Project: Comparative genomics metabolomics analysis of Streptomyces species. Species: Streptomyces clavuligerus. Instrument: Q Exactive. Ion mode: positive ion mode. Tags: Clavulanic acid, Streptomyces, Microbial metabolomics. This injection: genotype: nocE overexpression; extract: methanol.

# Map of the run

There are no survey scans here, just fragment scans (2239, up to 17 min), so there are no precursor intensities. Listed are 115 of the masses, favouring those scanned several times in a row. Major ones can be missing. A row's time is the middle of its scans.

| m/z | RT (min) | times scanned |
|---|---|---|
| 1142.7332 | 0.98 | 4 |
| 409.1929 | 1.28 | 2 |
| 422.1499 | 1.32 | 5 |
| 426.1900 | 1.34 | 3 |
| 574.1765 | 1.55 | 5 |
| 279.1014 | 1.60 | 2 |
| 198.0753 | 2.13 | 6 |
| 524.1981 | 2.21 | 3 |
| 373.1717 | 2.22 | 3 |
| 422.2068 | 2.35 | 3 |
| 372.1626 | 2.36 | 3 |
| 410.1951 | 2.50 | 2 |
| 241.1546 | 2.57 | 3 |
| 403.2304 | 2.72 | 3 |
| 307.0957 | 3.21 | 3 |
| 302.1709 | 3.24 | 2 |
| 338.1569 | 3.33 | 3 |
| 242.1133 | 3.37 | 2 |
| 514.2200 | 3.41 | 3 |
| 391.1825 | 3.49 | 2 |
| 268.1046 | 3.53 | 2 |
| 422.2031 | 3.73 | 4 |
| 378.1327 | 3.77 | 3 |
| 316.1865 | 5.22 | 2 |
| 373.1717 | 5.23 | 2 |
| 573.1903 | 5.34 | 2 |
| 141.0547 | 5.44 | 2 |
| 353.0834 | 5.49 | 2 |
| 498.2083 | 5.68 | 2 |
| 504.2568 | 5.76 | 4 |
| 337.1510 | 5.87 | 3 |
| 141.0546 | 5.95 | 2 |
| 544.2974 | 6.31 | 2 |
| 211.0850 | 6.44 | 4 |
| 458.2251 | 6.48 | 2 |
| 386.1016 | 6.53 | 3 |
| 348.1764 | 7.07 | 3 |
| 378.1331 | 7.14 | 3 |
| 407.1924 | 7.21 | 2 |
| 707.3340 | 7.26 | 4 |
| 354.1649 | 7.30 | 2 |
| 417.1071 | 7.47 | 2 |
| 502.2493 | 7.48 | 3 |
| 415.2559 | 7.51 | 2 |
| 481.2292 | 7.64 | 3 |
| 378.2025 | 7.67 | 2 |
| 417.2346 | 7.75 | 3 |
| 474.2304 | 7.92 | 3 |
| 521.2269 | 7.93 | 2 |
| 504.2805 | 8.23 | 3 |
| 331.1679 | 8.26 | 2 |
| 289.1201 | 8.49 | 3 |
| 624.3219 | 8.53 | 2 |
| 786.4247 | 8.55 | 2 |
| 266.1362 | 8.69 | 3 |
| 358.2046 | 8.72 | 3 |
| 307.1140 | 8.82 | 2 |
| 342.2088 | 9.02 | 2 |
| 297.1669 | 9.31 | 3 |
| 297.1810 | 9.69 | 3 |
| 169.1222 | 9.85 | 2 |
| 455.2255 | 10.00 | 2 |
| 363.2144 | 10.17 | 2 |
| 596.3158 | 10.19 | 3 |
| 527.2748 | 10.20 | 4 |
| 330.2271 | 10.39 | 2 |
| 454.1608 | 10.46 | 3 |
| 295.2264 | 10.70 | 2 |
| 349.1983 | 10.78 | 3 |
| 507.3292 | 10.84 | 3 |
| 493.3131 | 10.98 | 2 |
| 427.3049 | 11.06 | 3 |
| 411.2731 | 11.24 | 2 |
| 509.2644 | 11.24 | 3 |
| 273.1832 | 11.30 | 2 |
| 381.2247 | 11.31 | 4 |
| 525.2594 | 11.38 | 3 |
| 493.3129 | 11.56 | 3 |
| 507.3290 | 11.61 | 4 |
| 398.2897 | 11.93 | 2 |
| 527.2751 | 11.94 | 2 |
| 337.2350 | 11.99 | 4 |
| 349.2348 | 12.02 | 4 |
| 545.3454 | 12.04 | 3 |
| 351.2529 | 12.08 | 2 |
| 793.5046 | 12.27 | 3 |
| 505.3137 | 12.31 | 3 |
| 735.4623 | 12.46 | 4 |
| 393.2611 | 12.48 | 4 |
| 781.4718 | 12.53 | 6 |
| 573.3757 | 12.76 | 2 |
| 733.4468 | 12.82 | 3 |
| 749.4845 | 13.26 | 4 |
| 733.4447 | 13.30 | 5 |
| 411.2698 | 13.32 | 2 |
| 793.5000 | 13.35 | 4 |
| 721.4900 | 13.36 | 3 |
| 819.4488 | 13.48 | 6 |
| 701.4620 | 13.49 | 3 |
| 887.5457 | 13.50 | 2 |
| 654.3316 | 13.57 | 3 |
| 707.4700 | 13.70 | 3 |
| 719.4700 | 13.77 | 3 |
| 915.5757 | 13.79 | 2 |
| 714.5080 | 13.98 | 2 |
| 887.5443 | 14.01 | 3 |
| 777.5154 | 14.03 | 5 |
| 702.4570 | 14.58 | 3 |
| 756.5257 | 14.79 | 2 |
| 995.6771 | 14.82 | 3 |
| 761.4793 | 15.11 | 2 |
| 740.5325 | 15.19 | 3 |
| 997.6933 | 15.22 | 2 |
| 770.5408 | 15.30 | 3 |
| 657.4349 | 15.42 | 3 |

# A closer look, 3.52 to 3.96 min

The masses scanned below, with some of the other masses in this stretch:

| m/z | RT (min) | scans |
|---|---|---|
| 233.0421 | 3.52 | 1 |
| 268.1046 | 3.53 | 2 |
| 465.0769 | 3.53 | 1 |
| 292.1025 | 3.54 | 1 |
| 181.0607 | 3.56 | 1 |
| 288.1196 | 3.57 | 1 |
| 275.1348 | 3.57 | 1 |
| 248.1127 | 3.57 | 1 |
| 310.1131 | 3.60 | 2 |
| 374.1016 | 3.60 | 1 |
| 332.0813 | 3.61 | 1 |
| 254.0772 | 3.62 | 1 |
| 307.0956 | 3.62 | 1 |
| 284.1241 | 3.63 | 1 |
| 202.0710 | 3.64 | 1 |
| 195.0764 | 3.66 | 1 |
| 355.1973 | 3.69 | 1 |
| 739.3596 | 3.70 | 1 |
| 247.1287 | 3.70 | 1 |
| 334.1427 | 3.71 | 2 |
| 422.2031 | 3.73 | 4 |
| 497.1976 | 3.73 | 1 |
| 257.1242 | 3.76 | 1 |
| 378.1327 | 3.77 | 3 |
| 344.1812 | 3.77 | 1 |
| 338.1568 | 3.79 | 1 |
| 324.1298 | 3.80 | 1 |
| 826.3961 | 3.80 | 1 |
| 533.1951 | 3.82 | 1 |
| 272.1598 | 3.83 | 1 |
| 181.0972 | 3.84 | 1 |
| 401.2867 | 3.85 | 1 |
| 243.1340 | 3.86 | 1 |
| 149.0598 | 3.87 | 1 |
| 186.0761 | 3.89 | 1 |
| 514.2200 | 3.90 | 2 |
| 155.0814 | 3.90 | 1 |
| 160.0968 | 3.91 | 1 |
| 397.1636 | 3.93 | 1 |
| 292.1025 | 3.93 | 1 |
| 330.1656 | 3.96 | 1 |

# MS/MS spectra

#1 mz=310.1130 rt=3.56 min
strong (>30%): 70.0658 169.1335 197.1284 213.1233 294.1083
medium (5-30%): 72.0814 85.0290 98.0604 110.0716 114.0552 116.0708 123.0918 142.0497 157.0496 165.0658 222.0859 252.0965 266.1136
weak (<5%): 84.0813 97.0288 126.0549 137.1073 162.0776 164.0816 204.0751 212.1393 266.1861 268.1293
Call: The ion is C11H20NO9+. A better scan would help confirm this. Much of the strong signal is not assigned to this ion.

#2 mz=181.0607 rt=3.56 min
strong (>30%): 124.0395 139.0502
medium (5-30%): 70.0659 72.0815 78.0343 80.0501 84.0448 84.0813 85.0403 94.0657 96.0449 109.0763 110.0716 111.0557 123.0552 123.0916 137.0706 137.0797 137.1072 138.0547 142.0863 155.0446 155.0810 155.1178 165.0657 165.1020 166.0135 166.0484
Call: The ion is C8H9N2O3+. Estimated probability 0.98.
Peaks:
  78.0343 C5H4N+
  80.0501 C5H6N+
  84.0448 C4H6NO+ (C4H3NO2 lost)
  85.0403 C3H5N2O+ (C5H4O2 lost)
  94.0657 C6H8N+ (C2HNO3 lost)
  96.0449 C5H6NO+ (C3H3NO2 lost)
  109.0763 C6H9N2+ (C2O3 lost)
  111.0557 C5H7N2O+ (C3H2O2 lost)
  123.0552 C6H7N2O+ (C2H2O2 lost)
  124.0395 C6H6NO2+ (C2H3NO lost)
  137.0706 C7H9N2O+ (CO2 lost)
  138.0547 C7H8NO2+ (HNCO lost)
  139.0502 C6H7N2O2+ (C2H2O lost)
  155.0446 C6H7N2O3+ (C2H2 lost)

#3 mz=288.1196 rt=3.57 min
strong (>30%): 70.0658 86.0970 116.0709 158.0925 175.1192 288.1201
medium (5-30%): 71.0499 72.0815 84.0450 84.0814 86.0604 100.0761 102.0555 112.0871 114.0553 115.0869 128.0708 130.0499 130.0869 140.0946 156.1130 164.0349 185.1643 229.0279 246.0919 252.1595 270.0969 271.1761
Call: Fragments with one fitting formula: 158.0925 C6H12N3O2+, 156.1130 C7H14N3O+, 130.0869 C6H12NO2+, 130.0499 C5H8NO3+, 128.0708 C6H10NO2+, 116.0709 C5H10NO2+, 115.0869 C5H11N2O+, 114.0553 C5H8NO2+, 112.0871 C5H10N3+, 102.0555 C4H8NO2+, 100.0761 C5H10NO+, 86.0970 C5H12N+, 86.0604 C4H8NO+, 84.0814 C5H10N+, 84.0450 C4H6NO+. Possible markers: 86.0970 (leucine or isoleucine immonium), 84.0450 (glutamate or glutamine fragment). No formula scored well. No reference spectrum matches.

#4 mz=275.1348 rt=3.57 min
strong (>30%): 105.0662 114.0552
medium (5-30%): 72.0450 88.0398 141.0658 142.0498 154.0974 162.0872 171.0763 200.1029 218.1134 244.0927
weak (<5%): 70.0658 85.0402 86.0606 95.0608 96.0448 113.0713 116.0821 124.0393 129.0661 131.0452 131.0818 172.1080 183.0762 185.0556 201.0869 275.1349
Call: Likely formula C10H18N4O5 ([M+H]+, ion C10H19N4O5+). Estimated probability 0.99.
Peaks:
  72.0450 C3H6NO+
  88.0398 C3H6NO2+
  105.0662 C3H9N2O2+
  114.0552 C5H8NO2+
  141.0658 C6H9N2O2+
  142.0498 C6H8NO3+
  154.0974 C7H12N3O+
  162.0872 C5H12N3O3+
  171.0763 C7H11N2O3+
  200.1029 C8H14N3O3+ (C2H5NO2 lost)
  201.0869 C8H13N2O4+ (C2H6N2O lost)
  218.1134 C8H16N3O4+ (C2H3NO lost)
  244.0927 C9H14N3O5+ (CH5N lost)
  275.1349 precursor

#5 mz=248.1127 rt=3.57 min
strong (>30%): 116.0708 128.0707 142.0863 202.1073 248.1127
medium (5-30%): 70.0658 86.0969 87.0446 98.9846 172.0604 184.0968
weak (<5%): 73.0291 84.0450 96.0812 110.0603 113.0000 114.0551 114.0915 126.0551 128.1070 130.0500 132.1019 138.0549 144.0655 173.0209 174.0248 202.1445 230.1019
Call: Likely formula C10H17NO6 ([M+H]+, ion C10H18NO6+). Estimated probability 0.99.
Peaks:
  70.0658 C4H8N+
  86.0969 C5H12N+
  87.0446 C4H7O2+
  114.0915 C6H12NO+
  116.0708 C5H10NO2+
  128.0707 C6H10NO2+
  132.1019 C6H14NO2+
  142.0863 C7H12NO2+
  172.0604 C7H10NO4+ (C3H8O2 lost)
  184.0968 C9H14NO3+ (CH2O2 + H2O lost)
  202.1073 C9H16NO4+ (CH2O2 lost)
  248.1127 precursor

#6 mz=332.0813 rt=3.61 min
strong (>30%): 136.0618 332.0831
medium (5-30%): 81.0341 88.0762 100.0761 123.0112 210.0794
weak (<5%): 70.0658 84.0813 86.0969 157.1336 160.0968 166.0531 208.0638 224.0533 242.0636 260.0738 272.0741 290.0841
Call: Formula candidates: C14H14N5O3S+, score 0.70. Top candidate: [M+H]+ of C14H13N5O3S. If C14H14N5O3S+: peaks explained: 136.0618 C5H6N5+, 123.0112 C3H7O3S+, 81.0341 C5H5O+. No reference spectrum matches.

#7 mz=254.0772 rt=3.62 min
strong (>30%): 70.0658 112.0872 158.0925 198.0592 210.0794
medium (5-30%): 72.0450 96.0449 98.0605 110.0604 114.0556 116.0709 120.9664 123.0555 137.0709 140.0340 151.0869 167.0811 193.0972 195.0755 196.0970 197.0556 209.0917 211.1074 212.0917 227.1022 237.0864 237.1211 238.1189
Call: Fragments with one fitting formula: 151.0869 C8H11N2O+, 140.0340 C6H6NO3+, 137.0709 C7H9N2O+, 123.0555 C6H7N2O+, 116.0709 C5H10NO2+, 114.0556 C5H8NO2+, 112.0872 C5H10N3+, 110.0604 C6H8NO+, 98.0605 C5H8NO+, 96.0449 C5H6NO+. No formula scored well. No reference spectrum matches.

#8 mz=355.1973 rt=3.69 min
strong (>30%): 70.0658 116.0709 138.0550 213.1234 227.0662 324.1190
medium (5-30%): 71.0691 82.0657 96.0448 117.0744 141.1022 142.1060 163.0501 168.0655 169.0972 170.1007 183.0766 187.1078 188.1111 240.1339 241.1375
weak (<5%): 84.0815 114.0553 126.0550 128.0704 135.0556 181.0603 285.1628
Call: Tentatively Ala-Ala-Pro-Pro, CC(N)C(=O)NC(C)C(=O)N1CCCC1C(=O)N1CCCC1C(=O)O or a related isomer (C16H26N4O5, [M+H]+). Estimated probability 0.51.
Candidates for C16H26N4O5 [M+H]+, with the chance of each:
  Ala-Ala-Pro-Pro, CC(N)C(=O)NC(C)C(=O)N1CCCC1C(=O)N1CCCC1C(=O)O, p=20%
  CC(N)C(=O)N1CCCC1C(=O)NC(C)C(=O)N1CCCC1C(=O)O, p=9%
  not listed, p=71%
Peaks:
  70.0658 C4H8N+
  82.0657 C5H8N+
  96.0448 C5H6NO+
  116.0709 C5H10NO2+
  126.0550 C6H8NO2+
  138.0550 C7H8NO2+
  141.1022 C7H13N2O+
  163.0501 C8H7N2O2+
  168.0655 C8H10NO3+
  169.0972 C8H13N2O2+
  181.0603 C8H9N2O3+
  183.0766 C8H11N2O3+
  187.1078 C8H15N2O3+
  213.1234 C10H17N2O3+
  227.0662 C9H11N2O5+
  240.1339 C11H18N3O3+

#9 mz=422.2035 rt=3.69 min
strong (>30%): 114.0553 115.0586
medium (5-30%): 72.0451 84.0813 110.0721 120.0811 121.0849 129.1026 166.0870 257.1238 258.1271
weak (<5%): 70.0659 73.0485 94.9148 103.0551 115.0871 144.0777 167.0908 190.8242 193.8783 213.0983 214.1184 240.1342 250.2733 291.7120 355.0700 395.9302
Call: Fragments with one fitting formula: 166.0870 C9H12NO2+, 129.1026 C6H13N2O+, 120.0811 C8H10N+, 114.0553 C5H8NO2+, 84.0813 C5H10N+. Possible markers: 120.0811 (phenylalanine immonium), 84.0813 (lysine or pipecolate immonium). No formula scored well. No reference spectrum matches.

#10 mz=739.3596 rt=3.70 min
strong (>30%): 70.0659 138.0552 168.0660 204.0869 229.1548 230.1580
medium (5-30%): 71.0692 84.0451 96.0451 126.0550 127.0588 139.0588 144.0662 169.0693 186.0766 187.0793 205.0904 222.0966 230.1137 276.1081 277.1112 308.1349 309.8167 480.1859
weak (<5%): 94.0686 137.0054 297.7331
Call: Fragments with one fitting formula: 168.0660 C8H10NO3+, 144.0662 C6H10NO3+, 138.0552 C7H8NO2+, 126.0550 C6H8NO2+. No formula scored well. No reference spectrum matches.

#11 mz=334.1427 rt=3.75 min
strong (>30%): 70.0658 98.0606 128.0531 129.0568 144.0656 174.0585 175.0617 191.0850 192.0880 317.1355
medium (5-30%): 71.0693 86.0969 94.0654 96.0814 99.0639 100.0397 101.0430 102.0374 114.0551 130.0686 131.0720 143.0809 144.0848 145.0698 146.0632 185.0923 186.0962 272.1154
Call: Fragments with one fitting formula: 144.0656 C6H10NO3+, 114.0551 C5H8NO2+, 100.0397 C4H6NO2+, 98.0606 C5H8NO+, 96.0814 C6H10N+, 94.0654 C6H8N+, 86.0969 C5H12N+. No formula scored well. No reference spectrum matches.

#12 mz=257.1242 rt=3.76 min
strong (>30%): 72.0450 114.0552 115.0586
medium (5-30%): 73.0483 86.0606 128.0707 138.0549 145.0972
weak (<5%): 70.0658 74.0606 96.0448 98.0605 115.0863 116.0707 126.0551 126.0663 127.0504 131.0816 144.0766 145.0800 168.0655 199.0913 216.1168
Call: Best ion formula, uncertain: C10H17N4O4+. Estimated probability 0.51.
Peaks:
  72.0450 C3H6NO+
  86.0606 C4H8NO+
  96.0448 C5H6NO+
  114.0552 C5H8NO2+
  128.0707 C6H10NO2+
  138.0549 C7H8NO2+
  145.0972 C6H13N2O2+

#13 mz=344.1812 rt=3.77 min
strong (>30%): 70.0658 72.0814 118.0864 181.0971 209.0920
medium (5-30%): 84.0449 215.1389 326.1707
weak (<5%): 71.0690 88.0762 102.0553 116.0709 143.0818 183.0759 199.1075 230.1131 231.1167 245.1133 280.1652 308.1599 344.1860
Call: Likely formula C15H25N3O6 ([M+H]+, ion C15H26N3O6+). Estimated probability 1.00.
Candidates for C15H25N3O6 [M+H]+, with the chance of each:
  Glu-Pro-Val, CC(C)C(NC(=O)C1CCCN1C(=O)C(N)CCC(=O)O)C(=O)O, p=25%
  Glu-Val-Pro, CC(C)C(NC(=O)C(N)CCC(=O)O)C(=O)N1CCCC1C(=O)O, p=12%
  not listed, p=63%
Peaks:
  70.0658 C4H8N+
  72.0814 C4H10N+
  84.0449 C4H6NO+
  118.0864 C5H12NO2+
  181.0971 C9H13N2O2+
  209.0920 C10H13N2O3+
  215.1389 C10H19N2O3+
  326.1707 C15H24N3O5+ (H2O lost)
  344.1860 precursor

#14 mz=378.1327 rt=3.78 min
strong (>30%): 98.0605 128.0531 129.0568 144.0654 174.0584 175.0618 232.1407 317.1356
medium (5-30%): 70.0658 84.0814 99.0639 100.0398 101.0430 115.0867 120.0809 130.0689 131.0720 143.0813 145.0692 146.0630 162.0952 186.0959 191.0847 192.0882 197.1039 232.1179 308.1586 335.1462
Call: Best ion formula, uncertain: C14H24N3O7S+. Estimated probability 0.51.
Peaks:
  70.0658 C4H8N+
  84.0814 C5H10N+
  98.0605 C5H8NO+
  100.0398 C4H6NO2+
  115.0867 C5H11N2O+
  120.0809 C8H10N+
  128.0531 C6H10NS+
  129.0568 C9H7N+•
  130.0689 C6H12NS+
  143.0813 C6H11N2O2+
  144.0654 C6H10NO3+
  146.0630 C6H12NOS+
  162.0952 C7H16NOS+
  174.0584 C7H12NO2S+
  186.0959 C9H16NOS+
  191.0847 C7H15N2O2S+
  232.1179 C10H18NO5+
  317.1356 C13H21N2O7+ (CH3NS lost)

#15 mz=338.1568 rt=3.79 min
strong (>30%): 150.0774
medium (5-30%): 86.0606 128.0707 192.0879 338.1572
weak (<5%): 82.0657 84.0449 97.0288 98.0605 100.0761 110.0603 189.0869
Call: Likely formula C13H19N7O4 ([M+H]+, ion C13H20N7O4+). Estimated probability 0.82.
Peaks:
  86.0606 C4H8NO+
  128.0707 C6H10NO2+
  150.0774 C6H8N5+
  192.0879 C8H10N5O+
  338.1572 precursor

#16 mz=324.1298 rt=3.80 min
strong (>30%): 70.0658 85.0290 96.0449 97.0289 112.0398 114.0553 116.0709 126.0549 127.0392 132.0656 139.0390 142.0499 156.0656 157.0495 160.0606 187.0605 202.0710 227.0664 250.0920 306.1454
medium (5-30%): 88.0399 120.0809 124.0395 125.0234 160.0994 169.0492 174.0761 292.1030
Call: Best ion formula, uncertain: C12H22NO9+. Estimated probability 0.81.
Peaks:
  70.0658 C4H8N+
  85.0290 C4H5O2+
  88.0399 C3H6NO2+
  96.0449 C5H6NO+
  97.0289 C5H5O2+
  112.0398 C5H6NO2+
  114.0553 C5H8NO2+
  116.0709 C5H10NO2+
  120.0809 C8H10N+
  124.0395 C6H6NO2+
  125.0234 C6H5O3+
  126.0549 C6H8NO2+
  127.0392 C6H7O3+
  132.0656 C5H10NO3+
  139.0390 C7H7O3+
  142.0499 C6H8NO3+
  156.0656 C7H10NO3+
  157.0495 C7H9O4+
  160.0606 C6H10NO4+
  169.0492 C8H9O4+
  174.0761 C7H12NO4+
  187.0605 C8H11O5+
  202.0710 C8H12NO5+
  250.0920 C9H16NO7+ (C3H6O2 lost)
  292.1030 C11H18NO8+ (CH4O lost)

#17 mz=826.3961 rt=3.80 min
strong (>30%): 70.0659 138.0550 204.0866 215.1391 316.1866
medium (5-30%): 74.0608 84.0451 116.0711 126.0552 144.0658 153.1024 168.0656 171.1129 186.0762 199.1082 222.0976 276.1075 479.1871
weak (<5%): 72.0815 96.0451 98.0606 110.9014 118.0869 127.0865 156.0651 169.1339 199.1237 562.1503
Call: Fragments with one fitting formula: 171.1129 C8H15N2O2+, 168.0656 C8H10NO3+, 153.1024 C8H13N2O+, 144.0658 C6H10NO3+, 138.0550 C7H8NO2+, 126.0552 C6H8NO2+, 116.0711 C5H10NO2+. No formula scored well. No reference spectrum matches.

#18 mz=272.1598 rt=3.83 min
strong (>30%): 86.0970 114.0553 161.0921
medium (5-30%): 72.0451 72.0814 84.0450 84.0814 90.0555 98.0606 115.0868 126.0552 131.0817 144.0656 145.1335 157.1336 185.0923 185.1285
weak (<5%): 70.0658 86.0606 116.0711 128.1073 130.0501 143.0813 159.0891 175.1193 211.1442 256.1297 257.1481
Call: Fragments with one fitting formula: 161.0921 C6H13N2O3+, 157.1336 C8H17N2O+, 145.1335 C7H17N2O+, 144.0656 C6H10NO3+, 131.0817 C5H11N2O2+, 126.0552 C6H8NO2+, 115.0868 C5H11N2O+, 114.0553 C5H8NO2+, 98.0606 C5H8NO+, 90.0555 C3H8NO2+, 86.0970 C5H12N+, 84.0814 C5H10N+, 84.0450 C4H6NO+. Possible markers: 86.0970 (leucine or isoleucine immonium). Formula candidates: C12H22N3O4+, score 0.11. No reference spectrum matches.

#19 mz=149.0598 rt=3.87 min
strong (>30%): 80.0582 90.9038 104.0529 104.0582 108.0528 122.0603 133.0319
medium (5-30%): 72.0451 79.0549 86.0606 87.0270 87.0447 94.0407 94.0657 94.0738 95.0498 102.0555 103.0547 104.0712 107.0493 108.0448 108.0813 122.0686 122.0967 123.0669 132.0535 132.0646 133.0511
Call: Likely formula C9H8O2 ([M+H]+, ion C9H9O2+). Much of the strong signal is not assigned to this ion.

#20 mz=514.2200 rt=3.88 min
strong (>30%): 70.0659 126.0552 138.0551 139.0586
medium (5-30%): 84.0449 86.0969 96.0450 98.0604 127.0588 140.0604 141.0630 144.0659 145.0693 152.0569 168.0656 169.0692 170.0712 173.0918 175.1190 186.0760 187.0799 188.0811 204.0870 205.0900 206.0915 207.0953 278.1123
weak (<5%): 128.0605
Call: Fragments with one fitting formula: 173.0918 C7H13N2O3+, 170.0712 C10H8N3+, 168.0656 C8H10NO3+, 144.0659 C6H10NO3+, 138.0551 C7H8NO2+, 126.0552 C6H8NO2+, 98.0604 C5H8NO+, 96.0450 C5H6NO+, 86.0969 C5H12N+, 84.0449 C4H6NO+. Possible markers: 84.0449 (glutamate or glutamine fragment). No formula scored well. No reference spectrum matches.

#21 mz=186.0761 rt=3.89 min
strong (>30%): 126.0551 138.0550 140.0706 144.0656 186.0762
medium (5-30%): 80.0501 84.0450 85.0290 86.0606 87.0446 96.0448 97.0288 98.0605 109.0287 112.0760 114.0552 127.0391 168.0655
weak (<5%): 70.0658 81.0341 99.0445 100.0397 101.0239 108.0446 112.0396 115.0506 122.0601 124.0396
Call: The ion is C8H12NO4+. A better scan would help confirm this. Estimated probability 0.98.
Peaks:
  70.0658 C4H8N+
  80.0501 C5H6N+
  81.0341 C5H5O+
  84.0450 C4H6NO+
  85.0290 C4H5O2+
  86.0606 C4H8NO+
  87.0446 C4H7O2+ (C4H5NO2 lost)
  96.0448 C5H6NO+ (C3H6O3 lost)
  97.0288 C5H5O2+ (C3H7NO2 lost)
  98.0605 C5H8NO+ (C3H4O3 lost)
  100.0397 C4H6NO2+ (C4H6O2 lost)
  109.0287 C6H5O2+ (C2H7NO2 lost)
  112.0760 C6H10NO+ (C2H2O3 lost)
  114.0552 C5H8NO2+ (C3H4O2 lost)
  126.0551 C6H8NO2+ (C2H4O2 lost)
  127.0391 C6H7O3+ (C2H5NO lost)
  138.0550 C7H8NO2+ (CH4O2 lost)
  140.0706 C7H10NO2+ (CH2O2 lost)
  144.0656 C6H10NO3+ (C2H2O lost)
  168.0655 C8H10NO3+ (H2O lost)
  186.0762 precursor

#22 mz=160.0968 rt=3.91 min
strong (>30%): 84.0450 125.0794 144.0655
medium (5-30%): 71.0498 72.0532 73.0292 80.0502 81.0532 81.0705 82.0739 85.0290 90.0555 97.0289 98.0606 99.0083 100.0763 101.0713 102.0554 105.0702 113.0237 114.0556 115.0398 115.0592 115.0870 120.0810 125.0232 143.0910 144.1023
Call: Likely formula C7H13NO3 ([M+H]+, ion C7H14NO3+). Estimated probability 0.77.
Peaks:
  71.0498 C4H7O+ (C3H7NO2 lost)
  73.0292 C3H5O2+ (C4H9NO lost)
  80.0502 C5H6N+
  81.0705 C6H9+ (CH5NO3 lost)
  84.0450 C4H6NO+ (C3H8O2 lost)
  85.0290 C4H5O2+ (C3H9NO lost)
  90.0555 C3H8NO2+ (C4H6O lost)
  97.0289 C5H5O2+
  98.0606 C5H8NO+ (C2H6O2 lost)
  100.0763 C5H10NO+ (C2H4O2 lost)
  102.0554 C4H8NO2+ (C3H6O lost)
  114.0556 C5H8NO2+ (C2H6O lost)
  115.0398 C5H7O3+ (C2H7N lost)
  144.0655 C6H10NO3+ (CH4 lost)

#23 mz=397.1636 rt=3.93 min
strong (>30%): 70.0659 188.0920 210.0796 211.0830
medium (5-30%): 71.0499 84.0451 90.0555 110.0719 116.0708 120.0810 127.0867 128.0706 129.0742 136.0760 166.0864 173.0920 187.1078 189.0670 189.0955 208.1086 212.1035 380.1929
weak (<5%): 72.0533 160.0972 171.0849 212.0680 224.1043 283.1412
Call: Fragments with one fitting formula: 173.0920 C7H13N2O3+, 136.0760 C8H10NO+, 128.0706 C6H10NO2+, 127.0867 C6H11N2O+, 120.0810 C8H10N+, 116.0708 C5H10NO2+, 110.0719 C5H8N3+, 90.0555 C3H8NO2+. Possible markers: 136.0760 (tyrosine immonium). No formula scored well. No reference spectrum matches.

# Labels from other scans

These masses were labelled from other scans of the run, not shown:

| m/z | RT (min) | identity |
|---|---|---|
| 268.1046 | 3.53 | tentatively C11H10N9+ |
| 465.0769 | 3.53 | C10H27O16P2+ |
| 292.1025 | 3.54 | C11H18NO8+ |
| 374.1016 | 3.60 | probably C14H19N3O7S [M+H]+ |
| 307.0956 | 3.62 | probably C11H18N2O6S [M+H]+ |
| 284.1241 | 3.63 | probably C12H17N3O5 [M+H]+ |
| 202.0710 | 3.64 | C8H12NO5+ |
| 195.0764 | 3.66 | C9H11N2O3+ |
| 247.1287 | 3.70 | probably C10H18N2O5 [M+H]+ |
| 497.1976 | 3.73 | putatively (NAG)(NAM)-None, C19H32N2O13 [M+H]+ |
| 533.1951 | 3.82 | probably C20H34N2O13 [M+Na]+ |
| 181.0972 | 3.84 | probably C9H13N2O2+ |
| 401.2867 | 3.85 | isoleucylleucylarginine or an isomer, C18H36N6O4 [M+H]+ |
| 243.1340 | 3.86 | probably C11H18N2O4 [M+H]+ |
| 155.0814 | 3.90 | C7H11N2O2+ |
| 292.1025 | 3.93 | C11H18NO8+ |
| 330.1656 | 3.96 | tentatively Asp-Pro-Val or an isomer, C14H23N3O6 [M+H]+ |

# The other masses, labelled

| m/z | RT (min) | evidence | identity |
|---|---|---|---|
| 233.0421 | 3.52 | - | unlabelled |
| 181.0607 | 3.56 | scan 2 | C8H9N2O3+ |
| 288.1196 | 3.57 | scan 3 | unlabelled |
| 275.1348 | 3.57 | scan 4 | probably C10H18N4O5 [M+H]+ |
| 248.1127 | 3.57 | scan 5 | probably C10H17NO6 [M+H]+ |
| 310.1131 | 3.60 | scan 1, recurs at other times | probably C11H20NO9+ (the spectrum may be mixed) (perhaps background, or a peak's tail) |
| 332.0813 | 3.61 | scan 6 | unlabelled |
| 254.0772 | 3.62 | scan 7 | unlabelled |
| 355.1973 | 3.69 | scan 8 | tentatively Ala-Ala-Pro-Pro or an isomer, C16H26N4O5 [M+H]+ |
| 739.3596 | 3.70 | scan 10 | unlabelled |
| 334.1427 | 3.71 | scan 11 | unlabelled |
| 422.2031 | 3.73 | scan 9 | unlabelled |
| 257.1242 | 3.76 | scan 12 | tentatively C10H17N4O4+ |
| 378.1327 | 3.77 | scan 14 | tentatively C14H24N3O7S+ |
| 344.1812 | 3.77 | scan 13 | probably C15H25N3O6 [M+H]+ |
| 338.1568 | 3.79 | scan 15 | probably C13H19N7O4 [M+H]+ |
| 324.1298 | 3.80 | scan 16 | tentatively C12H22NO9+ |
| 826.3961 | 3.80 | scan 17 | unlabelled |
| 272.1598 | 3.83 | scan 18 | unlabelled |
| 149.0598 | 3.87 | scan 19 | probably C9H8O2 [M+H]+ (the spectrum may be mixed) |
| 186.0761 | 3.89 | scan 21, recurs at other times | probably C8H12NO4+ (perhaps background, or a peak's tail) |
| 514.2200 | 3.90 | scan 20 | unlabelled |
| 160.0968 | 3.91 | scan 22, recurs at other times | probably C7H13NO3 [M+H]+ (perhaps background, or a peak's tail) |
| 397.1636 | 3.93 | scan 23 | unlabelled |